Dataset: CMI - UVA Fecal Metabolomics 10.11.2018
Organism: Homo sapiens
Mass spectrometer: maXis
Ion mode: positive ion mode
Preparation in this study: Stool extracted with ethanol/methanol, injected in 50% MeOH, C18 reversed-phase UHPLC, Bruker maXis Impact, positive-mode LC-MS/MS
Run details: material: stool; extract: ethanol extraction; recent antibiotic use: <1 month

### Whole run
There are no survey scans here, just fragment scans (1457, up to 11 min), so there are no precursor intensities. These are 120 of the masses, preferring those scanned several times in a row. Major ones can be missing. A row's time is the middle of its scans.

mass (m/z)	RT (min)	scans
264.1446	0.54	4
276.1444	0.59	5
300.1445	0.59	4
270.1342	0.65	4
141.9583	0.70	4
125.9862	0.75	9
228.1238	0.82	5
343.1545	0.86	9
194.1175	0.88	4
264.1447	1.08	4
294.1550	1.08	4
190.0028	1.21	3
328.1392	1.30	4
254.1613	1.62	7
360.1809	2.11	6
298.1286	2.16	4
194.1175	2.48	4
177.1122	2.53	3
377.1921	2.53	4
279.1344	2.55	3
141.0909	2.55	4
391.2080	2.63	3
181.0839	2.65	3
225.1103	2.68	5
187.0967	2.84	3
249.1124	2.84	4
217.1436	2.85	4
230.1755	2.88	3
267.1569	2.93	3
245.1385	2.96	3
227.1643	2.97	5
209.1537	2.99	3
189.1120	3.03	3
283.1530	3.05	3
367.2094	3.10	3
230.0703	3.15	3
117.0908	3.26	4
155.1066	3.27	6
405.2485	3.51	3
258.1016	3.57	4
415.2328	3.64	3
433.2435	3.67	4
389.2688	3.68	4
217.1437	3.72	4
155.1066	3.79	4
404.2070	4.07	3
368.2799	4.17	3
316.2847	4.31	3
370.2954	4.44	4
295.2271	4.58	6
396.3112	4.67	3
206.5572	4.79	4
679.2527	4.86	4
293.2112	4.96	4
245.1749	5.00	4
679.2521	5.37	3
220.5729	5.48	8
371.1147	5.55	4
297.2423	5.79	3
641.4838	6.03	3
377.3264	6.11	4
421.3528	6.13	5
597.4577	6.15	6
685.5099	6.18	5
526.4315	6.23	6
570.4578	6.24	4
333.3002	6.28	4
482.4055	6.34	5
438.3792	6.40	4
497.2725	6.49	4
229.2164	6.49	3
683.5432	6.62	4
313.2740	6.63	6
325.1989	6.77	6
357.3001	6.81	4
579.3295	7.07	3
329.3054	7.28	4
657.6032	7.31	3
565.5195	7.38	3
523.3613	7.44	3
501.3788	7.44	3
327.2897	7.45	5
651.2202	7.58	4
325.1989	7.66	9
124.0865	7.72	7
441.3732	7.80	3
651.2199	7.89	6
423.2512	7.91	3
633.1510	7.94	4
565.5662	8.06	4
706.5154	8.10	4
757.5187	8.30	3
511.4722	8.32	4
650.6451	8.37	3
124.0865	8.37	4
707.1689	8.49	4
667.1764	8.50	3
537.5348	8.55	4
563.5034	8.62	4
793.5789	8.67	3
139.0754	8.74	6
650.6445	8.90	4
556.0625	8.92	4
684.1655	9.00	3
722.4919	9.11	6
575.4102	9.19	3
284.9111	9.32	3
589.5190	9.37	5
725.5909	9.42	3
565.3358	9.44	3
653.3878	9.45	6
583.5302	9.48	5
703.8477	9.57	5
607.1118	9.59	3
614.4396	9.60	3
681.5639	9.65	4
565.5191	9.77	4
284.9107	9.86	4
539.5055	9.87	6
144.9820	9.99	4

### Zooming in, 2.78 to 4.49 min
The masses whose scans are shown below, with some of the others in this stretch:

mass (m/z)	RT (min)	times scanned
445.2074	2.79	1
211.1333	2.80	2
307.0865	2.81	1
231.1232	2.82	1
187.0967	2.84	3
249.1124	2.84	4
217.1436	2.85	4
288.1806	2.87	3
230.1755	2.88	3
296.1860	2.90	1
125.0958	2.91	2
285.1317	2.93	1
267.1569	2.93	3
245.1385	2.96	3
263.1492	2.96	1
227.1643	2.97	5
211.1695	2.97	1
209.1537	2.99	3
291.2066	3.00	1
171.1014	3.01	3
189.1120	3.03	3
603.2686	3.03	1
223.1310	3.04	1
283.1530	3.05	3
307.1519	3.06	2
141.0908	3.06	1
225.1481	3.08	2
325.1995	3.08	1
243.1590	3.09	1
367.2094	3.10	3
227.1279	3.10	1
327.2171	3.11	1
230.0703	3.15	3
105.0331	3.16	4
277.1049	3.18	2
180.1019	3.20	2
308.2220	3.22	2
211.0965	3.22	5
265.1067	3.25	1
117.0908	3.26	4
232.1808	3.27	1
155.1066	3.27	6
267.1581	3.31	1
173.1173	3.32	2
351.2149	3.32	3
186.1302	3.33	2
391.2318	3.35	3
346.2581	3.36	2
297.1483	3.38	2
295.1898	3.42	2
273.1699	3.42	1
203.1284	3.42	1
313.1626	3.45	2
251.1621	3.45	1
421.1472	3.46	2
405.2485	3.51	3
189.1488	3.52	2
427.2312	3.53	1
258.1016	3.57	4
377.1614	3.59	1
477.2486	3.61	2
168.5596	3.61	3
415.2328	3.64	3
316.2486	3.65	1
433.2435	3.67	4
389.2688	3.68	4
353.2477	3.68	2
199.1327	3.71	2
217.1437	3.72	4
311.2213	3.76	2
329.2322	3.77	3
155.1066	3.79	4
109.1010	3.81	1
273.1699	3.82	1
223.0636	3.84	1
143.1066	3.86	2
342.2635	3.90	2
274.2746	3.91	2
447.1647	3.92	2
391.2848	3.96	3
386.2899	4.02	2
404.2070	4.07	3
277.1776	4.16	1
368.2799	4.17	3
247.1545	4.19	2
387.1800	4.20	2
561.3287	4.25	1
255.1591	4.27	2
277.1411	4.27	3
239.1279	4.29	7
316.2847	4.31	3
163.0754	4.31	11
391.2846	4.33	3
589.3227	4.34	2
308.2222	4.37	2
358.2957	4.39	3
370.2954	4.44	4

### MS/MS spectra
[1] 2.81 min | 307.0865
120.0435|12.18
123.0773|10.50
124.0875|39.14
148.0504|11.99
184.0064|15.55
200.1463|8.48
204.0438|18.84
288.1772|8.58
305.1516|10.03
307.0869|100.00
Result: Ion C13H15N4O3S+, likely [M+H]+ of C13H14N4O3S; structure open. This scan alone may not settle the call. Estimated probability 0.84.
Peak formulas, by exact mass: m/z 120.0435 C7H6NO+; m/z 124.0875 C6H10N3+; m/z 148.0504 C7H6N3O+; m/z 184.0064 C7H6NO3S+; m/z 204.0438 C6H10N3O3S+; m/z 307.0869 C13H15N4O3S+ (precursor)
Chance of each structure for C13H14N4O3S [M+H]+: Cc1cc(C)nc(NS(=O)(=O)c2ccc(NC=O)cc2)n1 0.11; C=Nc1ccc(S(=O)(=O)Nc2nc(C)cc(C)n2)cc1O (in silico) 0.07; CC(=O)Nc1ccc(S(=O)(=O)Nc2nccc(C)n2)cc1 0.05; formylsulfamethin, Cc1cc(NS(=O)(=O)c2ccc(NC=O)cc2)nc(C)n1 0.05; C=Nc1ccc(S(=O)(=O)Nc2nc(C)cc(C)n2)c(O)c1 (in silico) 0.03; other 0.69

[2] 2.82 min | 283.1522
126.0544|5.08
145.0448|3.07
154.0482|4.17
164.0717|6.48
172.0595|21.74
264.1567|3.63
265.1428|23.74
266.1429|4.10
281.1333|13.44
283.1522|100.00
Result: No formula scored well. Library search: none.

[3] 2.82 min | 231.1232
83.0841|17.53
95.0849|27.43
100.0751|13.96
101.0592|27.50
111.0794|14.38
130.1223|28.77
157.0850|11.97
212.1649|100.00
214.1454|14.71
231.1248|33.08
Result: Best ion formula, uncertain: C11H19O5+. This scan alone may not settle the call.

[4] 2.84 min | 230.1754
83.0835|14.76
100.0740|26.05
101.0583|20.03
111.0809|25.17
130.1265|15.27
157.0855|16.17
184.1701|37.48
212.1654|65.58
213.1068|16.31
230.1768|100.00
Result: Losses from the precursor: H2O to 212.1654, CH2O2 to 184.1701. Fragments with one fitting formula: 157.0855 C8H13O3+. No formula scored well. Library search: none.

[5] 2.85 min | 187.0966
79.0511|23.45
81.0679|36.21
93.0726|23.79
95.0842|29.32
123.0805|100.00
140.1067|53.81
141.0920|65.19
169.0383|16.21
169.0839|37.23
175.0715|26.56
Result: Losses from the precursor: CH2O2 to 141.0920, CH2O2 + H2O to 123.0805. Fragments with one fitting formula: 123.0805 C8H11O+. No formula scored well. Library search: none.

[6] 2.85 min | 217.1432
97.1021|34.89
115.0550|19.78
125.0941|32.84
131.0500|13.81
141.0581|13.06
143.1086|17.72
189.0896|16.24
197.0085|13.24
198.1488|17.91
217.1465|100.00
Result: No formula scored well. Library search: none.

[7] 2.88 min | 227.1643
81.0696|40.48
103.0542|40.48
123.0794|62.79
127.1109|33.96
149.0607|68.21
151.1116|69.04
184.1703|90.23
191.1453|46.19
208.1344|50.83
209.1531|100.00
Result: Losses from the precursor: H2O to 209.1531. Fragments with one fitting formula: 151.1116 C10H15O+, 81.0696 C6H9+. No formula scored well. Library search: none.

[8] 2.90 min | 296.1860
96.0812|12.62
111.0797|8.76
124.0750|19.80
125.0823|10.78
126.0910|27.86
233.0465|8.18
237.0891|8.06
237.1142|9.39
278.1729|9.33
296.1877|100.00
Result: Fragments with one fitting formula: 126.0910 C7H12NO+, 125.0823 C5H9N4+, 96.0812 C6H10N+. No formula scored well. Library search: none.

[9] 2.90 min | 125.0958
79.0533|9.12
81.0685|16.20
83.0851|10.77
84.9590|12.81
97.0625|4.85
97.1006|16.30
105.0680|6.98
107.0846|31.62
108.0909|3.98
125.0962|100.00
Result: Ion C8H13O+, likely [M+H]+ of C8H12O; structure open. This scan alone may not settle the call. Estimated probability 0.81.
Peak formulas, by exact mass: m/z 79.0533 C6H7+; m/z 83.0851 C6H11+; m/z 97.1006 C7H13+; m/z 107.0846 C8H11+; m/z 125.0962 C8H13O+ (precursor)
Chance of each structure for C8H12O [M+H]+: 2,3-Dimethyl-2-cyclohexen-1-one, CC1=C(C)C(=O)CCC1 0.15; 2-methylidenecycloheptan-1-one, C=C1CCCCCC1=O 0.04; other 0.81

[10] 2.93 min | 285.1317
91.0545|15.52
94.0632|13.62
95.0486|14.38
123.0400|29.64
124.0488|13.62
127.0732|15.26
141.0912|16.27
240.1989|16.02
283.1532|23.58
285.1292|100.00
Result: Best ion formula, uncertain: C12H22NaO6+. This ion alone may not settle the call.

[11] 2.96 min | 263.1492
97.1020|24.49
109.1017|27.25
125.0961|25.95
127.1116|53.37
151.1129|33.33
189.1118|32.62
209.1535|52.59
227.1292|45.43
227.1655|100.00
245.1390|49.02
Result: Ion C12H23O6+, likely [M+H]+ of C12H22O6; structure open.

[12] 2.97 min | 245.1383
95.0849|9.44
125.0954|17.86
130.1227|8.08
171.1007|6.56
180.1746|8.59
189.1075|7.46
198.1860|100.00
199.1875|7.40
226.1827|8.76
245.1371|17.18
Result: Appears at about the same time as scan 11, and together they fit one molecule, C12H22O6, as [M+H]+ there and [M+H-H2O]+ here. The ion is then C12H21O5+.

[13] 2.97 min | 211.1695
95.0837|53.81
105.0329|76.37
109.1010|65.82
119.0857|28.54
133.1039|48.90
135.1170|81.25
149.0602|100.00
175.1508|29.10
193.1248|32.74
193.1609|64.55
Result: The ion is C13H23O2+. This scan alone may not settle the call. Some main peaks are unassigned, so the spectrum may be mixed.

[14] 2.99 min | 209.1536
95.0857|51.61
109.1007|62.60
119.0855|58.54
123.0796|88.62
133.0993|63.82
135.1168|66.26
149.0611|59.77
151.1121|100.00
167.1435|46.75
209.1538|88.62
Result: The ion is C13H21O2+.

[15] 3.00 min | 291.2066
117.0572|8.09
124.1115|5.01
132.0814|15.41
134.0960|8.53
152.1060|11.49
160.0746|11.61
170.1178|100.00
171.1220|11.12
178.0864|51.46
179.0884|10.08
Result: Best ion formula, uncertain: C17H27N2O2+. Estimated probability 0.81.
Peak formulas, by exact mass: m/z 124.1115 C8H14N+; m/z 132.0814 C9H10N+; m/z 134.0960 C9H12N+; m/z 152.1060 C9H14NO+; m/z 160.0746 C10H10NO+; m/z 170.1178 C9H16NO2+; m/z 178.0864 C10H12NO2+

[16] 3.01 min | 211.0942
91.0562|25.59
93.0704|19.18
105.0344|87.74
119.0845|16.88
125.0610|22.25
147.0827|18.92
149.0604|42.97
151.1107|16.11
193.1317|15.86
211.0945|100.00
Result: Best ion formula, uncertain: C9H16NaO4+. This scan alone may not settle the call.

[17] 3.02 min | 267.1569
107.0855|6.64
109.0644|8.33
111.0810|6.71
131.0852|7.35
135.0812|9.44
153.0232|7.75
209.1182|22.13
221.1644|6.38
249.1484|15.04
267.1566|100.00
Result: Best ion formula, uncertain: C13H24NaO4+. This spectrum alone may not be enough to confirm it.

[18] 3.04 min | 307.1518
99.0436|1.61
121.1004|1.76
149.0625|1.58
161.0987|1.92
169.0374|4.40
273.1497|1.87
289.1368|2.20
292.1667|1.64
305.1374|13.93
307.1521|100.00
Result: Best ion formula, uncertain: C15H24NaO5+. This scan alone may not settle the call.

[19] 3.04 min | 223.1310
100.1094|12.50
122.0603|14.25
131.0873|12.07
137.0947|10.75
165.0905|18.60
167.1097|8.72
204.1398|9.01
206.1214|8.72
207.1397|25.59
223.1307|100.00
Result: No formula scored well. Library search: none.

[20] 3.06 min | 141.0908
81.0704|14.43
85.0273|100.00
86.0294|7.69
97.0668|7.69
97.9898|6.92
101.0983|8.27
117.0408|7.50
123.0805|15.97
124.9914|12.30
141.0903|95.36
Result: The ion is C8H13O2+. This scan alone may not settle the call. Estimated probability 0.98.
Peak formulas, by exact mass: m/z 81.0704 C6H9+; m/z 85.0273 C4H5O2+; m/z 123.0805 C8H11O+; m/z 141.0903 C8H13O2+ (precursor)
Chance of each structure for C8H12O2 [M+H]+: 2,3,6-trimethyl-2,3-dihydropyran-4-one, CC1=CC(=O)C(C)C(C)O1 0.17; Hepialone, CCC1CC(=O)C=C(C)O1 0.08; 2,2,6-trimethyl-3H-pyran-4-one, CC1=CC(=O)CC(C)(C)O1 0.05; 2-ethyl-5-methyl-2,3-dihydropyran-4-one, CCC1CC(=O)C(C)=CO1 0.04; other 0.66

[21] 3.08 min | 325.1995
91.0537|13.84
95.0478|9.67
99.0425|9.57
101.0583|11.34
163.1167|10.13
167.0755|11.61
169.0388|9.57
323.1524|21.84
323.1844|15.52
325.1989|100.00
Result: Fragments with one fitting formula: 91.0537 C7H7+. No formula scored well. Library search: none.

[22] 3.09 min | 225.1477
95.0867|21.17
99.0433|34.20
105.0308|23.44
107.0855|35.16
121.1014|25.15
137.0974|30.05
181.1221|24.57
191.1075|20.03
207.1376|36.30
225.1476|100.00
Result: The ion is C13H21O3+. This scan alone may not settle the call.

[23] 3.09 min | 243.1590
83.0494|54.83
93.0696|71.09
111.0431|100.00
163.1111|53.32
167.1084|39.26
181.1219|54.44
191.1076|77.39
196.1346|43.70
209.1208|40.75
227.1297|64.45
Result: The ion is C13H23O4+.

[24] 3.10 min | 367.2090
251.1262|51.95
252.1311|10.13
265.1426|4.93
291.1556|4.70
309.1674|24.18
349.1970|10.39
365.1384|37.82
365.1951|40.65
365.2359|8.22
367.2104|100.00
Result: The ion is C18H32NaO6+.

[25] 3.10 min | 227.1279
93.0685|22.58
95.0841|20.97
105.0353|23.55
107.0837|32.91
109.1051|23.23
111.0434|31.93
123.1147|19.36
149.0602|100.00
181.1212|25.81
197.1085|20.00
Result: The ion is C12H19O4+. Some main peaks are unassigned, so the spectrum may be mixed.

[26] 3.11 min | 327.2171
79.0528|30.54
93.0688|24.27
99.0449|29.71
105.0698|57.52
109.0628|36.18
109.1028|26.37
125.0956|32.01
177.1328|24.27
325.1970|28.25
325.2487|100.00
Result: The ion is C18H31O5+. This scan alone may not settle the call. Some main peaks are unassigned, so the spectrum may be mixed.

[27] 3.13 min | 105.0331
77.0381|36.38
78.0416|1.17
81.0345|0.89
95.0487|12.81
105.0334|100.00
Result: The ion is C7H5O+. This scan alone may not settle the call. Estimated probability 0.97.
Peak formulas, by exact mass: m/z 77.0381 C6H5+; m/z 105.0334 C7H5O+ (precursor)

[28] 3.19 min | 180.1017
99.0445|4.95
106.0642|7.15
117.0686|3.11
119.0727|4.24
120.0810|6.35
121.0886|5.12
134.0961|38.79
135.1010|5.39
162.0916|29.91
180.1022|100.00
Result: Ion C10H14NO2+, likely [M+H]+ of C10H13NO2; structure open. Estimated probability 0.83.
Peak formulas, by exact mass: m/z 99.0445 C5H7O2+; m/z 106.0642 C7H8N+; m/z 119.0727 C8H9N+•; m/z 120.0810 C8H10N+; m/z 121.0886 C8H11N+•; m/z 134.0961 C9H12N+; m/z 162.0916 C10H12NO+; m/z 180.1022 C10H14NO2+ (precursor)

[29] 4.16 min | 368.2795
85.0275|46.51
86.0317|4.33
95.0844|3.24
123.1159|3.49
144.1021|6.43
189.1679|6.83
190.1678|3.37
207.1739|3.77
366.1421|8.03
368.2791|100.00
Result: The ion is C21H38NO4+. This scan alone may not settle the call. Estimated probability 0.92.
Peak formulas, by exact mass: m/z 85.0275 C4H5O2+; m/z 123.1159 C9H15+; m/z 144.1021 C7H14NO2+; m/z 207.1739 C14H23O+; m/z 368.2791 C21H38NO4+ (precursor)

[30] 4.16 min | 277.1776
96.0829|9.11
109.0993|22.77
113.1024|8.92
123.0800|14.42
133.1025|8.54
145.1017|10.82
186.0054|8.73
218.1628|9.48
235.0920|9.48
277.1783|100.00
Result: Best ion formula, uncertain: C15H26NaO3+. This ion alone may not settle the call.

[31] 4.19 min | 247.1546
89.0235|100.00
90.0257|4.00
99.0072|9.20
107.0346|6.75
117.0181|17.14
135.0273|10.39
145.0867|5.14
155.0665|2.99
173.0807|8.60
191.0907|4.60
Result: Ion C12H23O5+, likely [M+H]+ of C12H22O5; structure open. This scan alone may not settle the call. Estimated probability 0.79.
Peak formulas, by exact mass: m/z 89.0235 C3H5O3+; m/z 99.0072 C4H3O3+; m/z 107.0346 C3H7O4+; m/z 117.0181 C4H5O4+; m/z 145.0867 C7H13O3+; m/z 173.0807 C8H13O4+; m/z 191.0907 C8H15O5+
Chance of each structure for C12H22O5 [M+H]+: butyl 2-(2-butoxy-2-oxoethoxy)acetate, CCCCOC(=O)COCC(=O)OCCCC 0.16; dibutyl (s)-malate, CCCCOC(=O)CC(O)C(=O)OCCCC 0.15; other 0.69

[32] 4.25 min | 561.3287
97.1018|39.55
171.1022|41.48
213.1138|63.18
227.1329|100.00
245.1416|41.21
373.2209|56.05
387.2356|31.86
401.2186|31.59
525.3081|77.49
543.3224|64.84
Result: Best ion formula, uncertain: C28H49O11+. This scan alone may not settle the call.

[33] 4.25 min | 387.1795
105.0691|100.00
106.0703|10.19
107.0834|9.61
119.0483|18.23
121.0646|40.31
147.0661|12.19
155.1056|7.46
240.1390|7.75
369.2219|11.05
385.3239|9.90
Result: Ion C22H27O6+, likely [M+H]+ of C22H26O6; structure open. Estimated probability 0.71.
Peak formulas, by exact mass: m/z 105.0691 C8H9+; m/z 119.0483 C8H7O+; m/z 121.0646 C8H9O+; m/z 155.1056 C9H15O2+
Chance of each structure for C22H26O6 [M+H]+: Cc1ccc(C2OC3COC(c4ccc(C)cc4)OC3C(C(O)CO)O2)cc1 0.38; Cc1ccc(C2OC3COC(c4ccccc4C)OC3C(C(O)CO)O2)cc1 0.10; Cc1ccc(C2OCC(C(O)C(O)C3COC(c4ccc(C)cc4)O3)O2)cc1 0.07; Cc1cccc(C2OC3COC(c4cccc(C)c4)OC3C(C(O)CO)O2)c1 0.05; Cc1ccccc1C1OC2COC(c3ccccc3C)OC2C(C(O)CO)O1 0.03; other 0.37

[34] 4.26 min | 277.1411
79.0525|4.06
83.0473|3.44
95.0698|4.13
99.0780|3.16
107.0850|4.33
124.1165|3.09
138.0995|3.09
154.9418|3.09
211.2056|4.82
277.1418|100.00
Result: Best ion formula, uncertain: C14H22NaO4+. This scan alone may not settle the call.

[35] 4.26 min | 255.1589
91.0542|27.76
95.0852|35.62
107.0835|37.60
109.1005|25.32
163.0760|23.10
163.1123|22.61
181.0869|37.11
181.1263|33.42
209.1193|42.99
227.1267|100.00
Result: Best ion formula, uncertain: C14H23O4+.

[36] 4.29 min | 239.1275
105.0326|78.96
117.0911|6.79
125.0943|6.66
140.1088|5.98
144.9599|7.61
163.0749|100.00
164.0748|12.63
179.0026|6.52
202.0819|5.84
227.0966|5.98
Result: Ion C13H19O4+, likely [M+H]+ of C13H18O4; structure open. Estimated probability 0.92. Class: Benzene and substituted derivatives. This scan alone may not settle the call.
Peak formulas, by exact mass: m/z 105.0326 C7H5O+; m/z 117.0911 C6H13O2+; m/z 163.0749 C10H11O2+

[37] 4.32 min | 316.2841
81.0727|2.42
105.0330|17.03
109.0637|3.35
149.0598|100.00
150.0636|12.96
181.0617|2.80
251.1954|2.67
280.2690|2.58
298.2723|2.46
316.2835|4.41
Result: The ion is C18H38NO3+. This scan alone may not settle the call.

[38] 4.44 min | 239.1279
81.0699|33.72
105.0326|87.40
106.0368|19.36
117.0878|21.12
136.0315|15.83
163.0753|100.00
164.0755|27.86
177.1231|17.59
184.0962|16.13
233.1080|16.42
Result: Ion C13H19O4+, likely [M+H]+ of C13H18O4; structure open. Estimated probability 0.85. Class: Benzene and substituted derivatives.
Peak formulas, by exact mass: m/z 81.0699 C6H9+; m/z 105.0326 C7H5O+; m/z 163.0753 C10H11O2+
Chance of each structure for C13H18O4 [M+H]+: 1-(2-hydroxypropoxy)propan-2-yl benzoate, CC(O)COCC(C)OC(=O)c1ccccc1 0.38; 1-propan-2-yloxypropan-2-yl benzenecarboperoxoate, CC(C)OCC(C)OOC(=O)c1ccccc1 0.03; other 0.59

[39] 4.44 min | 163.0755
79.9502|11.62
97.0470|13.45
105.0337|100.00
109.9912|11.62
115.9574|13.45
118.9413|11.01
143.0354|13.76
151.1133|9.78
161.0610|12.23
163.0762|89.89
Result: Best ion formula, uncertain: C10H11O2+. Possibly formed in the source. Estimated probability 0.82.
Peak formulas, by exact mass: m/z 105.0337 C7H5O+; m/z 163.0762 C10H11O2+ (precursor)

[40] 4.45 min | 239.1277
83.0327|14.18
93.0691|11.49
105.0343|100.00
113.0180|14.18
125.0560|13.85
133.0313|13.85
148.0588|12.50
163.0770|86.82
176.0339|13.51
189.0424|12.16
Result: The ion is C13H19O4+. This scan alone may not settle the call.

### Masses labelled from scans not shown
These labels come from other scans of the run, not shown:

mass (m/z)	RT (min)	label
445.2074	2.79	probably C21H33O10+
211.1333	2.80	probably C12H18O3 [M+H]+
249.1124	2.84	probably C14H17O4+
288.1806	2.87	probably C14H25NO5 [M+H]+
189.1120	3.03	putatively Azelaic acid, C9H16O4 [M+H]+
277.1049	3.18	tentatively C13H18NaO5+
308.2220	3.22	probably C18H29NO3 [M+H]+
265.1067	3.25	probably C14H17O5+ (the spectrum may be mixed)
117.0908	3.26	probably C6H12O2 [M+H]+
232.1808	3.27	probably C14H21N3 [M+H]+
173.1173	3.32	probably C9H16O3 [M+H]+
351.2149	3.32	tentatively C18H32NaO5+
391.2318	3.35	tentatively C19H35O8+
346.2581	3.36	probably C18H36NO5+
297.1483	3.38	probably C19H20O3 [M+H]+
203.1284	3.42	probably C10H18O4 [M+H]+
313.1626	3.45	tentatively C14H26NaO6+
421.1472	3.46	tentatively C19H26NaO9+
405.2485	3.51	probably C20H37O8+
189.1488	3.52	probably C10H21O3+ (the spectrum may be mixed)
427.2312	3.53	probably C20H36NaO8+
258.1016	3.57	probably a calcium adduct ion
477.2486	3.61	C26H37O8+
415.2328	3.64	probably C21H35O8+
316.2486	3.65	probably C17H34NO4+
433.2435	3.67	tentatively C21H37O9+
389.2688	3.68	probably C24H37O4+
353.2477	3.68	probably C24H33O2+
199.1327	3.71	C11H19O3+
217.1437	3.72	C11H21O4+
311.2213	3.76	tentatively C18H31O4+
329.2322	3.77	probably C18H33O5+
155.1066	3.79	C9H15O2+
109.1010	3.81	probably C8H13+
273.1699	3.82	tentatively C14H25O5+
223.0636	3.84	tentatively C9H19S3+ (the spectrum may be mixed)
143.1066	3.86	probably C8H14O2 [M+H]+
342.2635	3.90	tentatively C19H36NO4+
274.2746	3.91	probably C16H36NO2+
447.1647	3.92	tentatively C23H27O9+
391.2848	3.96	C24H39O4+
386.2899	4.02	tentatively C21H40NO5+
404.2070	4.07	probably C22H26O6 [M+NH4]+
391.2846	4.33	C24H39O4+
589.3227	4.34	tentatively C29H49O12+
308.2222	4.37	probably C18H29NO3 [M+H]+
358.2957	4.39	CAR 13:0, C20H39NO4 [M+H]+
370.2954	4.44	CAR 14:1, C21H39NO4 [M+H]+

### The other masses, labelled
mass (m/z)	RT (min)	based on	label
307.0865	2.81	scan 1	probably C13H14N4O3S [M+H]+
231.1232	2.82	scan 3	tentatively C11H19O5+
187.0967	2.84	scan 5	not assigned
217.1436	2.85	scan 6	not assigned
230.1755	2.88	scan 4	not assigned
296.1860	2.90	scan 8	not assigned
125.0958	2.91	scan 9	probably C8H12O [M+H]+
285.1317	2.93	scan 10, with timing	probably [M+Na]+ of the molecule that gives 263.1492 (C12H22O6)
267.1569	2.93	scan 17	tentatively C13H24NaO4+
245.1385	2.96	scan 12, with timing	probably [M+H-H2O]+ of the molecule that gives 263.1492 (C12H22O6)
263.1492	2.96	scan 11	probably C12H22O6 [M+H]+
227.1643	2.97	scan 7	not assigned
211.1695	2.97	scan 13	probably C13H23O2+ (the spectrum may be mixed)
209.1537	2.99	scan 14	probably C13H21O2+
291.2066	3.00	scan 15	tentatively C17H27N2O2+
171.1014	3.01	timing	probably [M+H-H2O]+ of the molecule that gives 189.1120 (putatively Azelaic acid)
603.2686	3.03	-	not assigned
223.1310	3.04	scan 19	not assigned
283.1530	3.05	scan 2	not assigned
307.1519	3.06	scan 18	tentatively C15H24NaO5+
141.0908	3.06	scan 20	probably C8H13O2+
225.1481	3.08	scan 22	probably C13H21O3+
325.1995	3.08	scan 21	not assigned
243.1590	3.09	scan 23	probably C13H23O4+
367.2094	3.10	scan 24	probably C18H32NaO6+
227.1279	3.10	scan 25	probably C12H19O4+ (the spectrum may be mixed)
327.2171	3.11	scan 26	probably C18H31O5+ (the spectrum may be mixed)
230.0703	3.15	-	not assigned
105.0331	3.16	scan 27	probably C7H5O+
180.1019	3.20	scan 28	probably C10H13NO2 [M+H]+
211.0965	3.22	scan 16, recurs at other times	tentatively C9H16NaO4+ (perhaps background, or a peak's tail)
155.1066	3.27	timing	probably [M+H-H2O]+ of the molecule that gives 173.1173 (C9H16O3)
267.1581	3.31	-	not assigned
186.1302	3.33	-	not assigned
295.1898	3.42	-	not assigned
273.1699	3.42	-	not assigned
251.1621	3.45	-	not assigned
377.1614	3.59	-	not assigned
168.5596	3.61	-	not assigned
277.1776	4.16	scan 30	tentatively C15H26NaO3+
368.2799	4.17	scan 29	probably C21H38NO4+
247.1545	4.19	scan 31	probably C12H22O5 [M+H]+
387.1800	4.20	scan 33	probably C22H26O6 [M+H]+
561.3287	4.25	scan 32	tentatively C28H49O11+
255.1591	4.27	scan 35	tentatively C14H23O4+
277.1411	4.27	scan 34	tentatively C14H22NaO4+
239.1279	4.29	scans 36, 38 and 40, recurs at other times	probably C13H18O4 [M+H]+ (perhaps background, or a peak's tail)
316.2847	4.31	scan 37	probably C18H38NO3+
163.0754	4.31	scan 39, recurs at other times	tentatively C10H11O2+ (perhaps background, or a peak's tail)

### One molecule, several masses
- At 2.96 min, 3 masses probably come from one molecule, C12H22O6: 263.1492 [M+H]+, 285.1317 [M+Na]+ and 245.1385 [M+H-H2O]+.
- At 3.03 min, 2 masses probably come from one molecule, putatively Azelaic acid (C9H16O4): 189.1120 [M+H]+ and 171.1014 [M+H-H2O]+.
- At 3.32 min, 2 masses probably come from one molecule, C9H16O3: 173.1173 [M+H]+ and 155.1066 [M+H-H2O]+.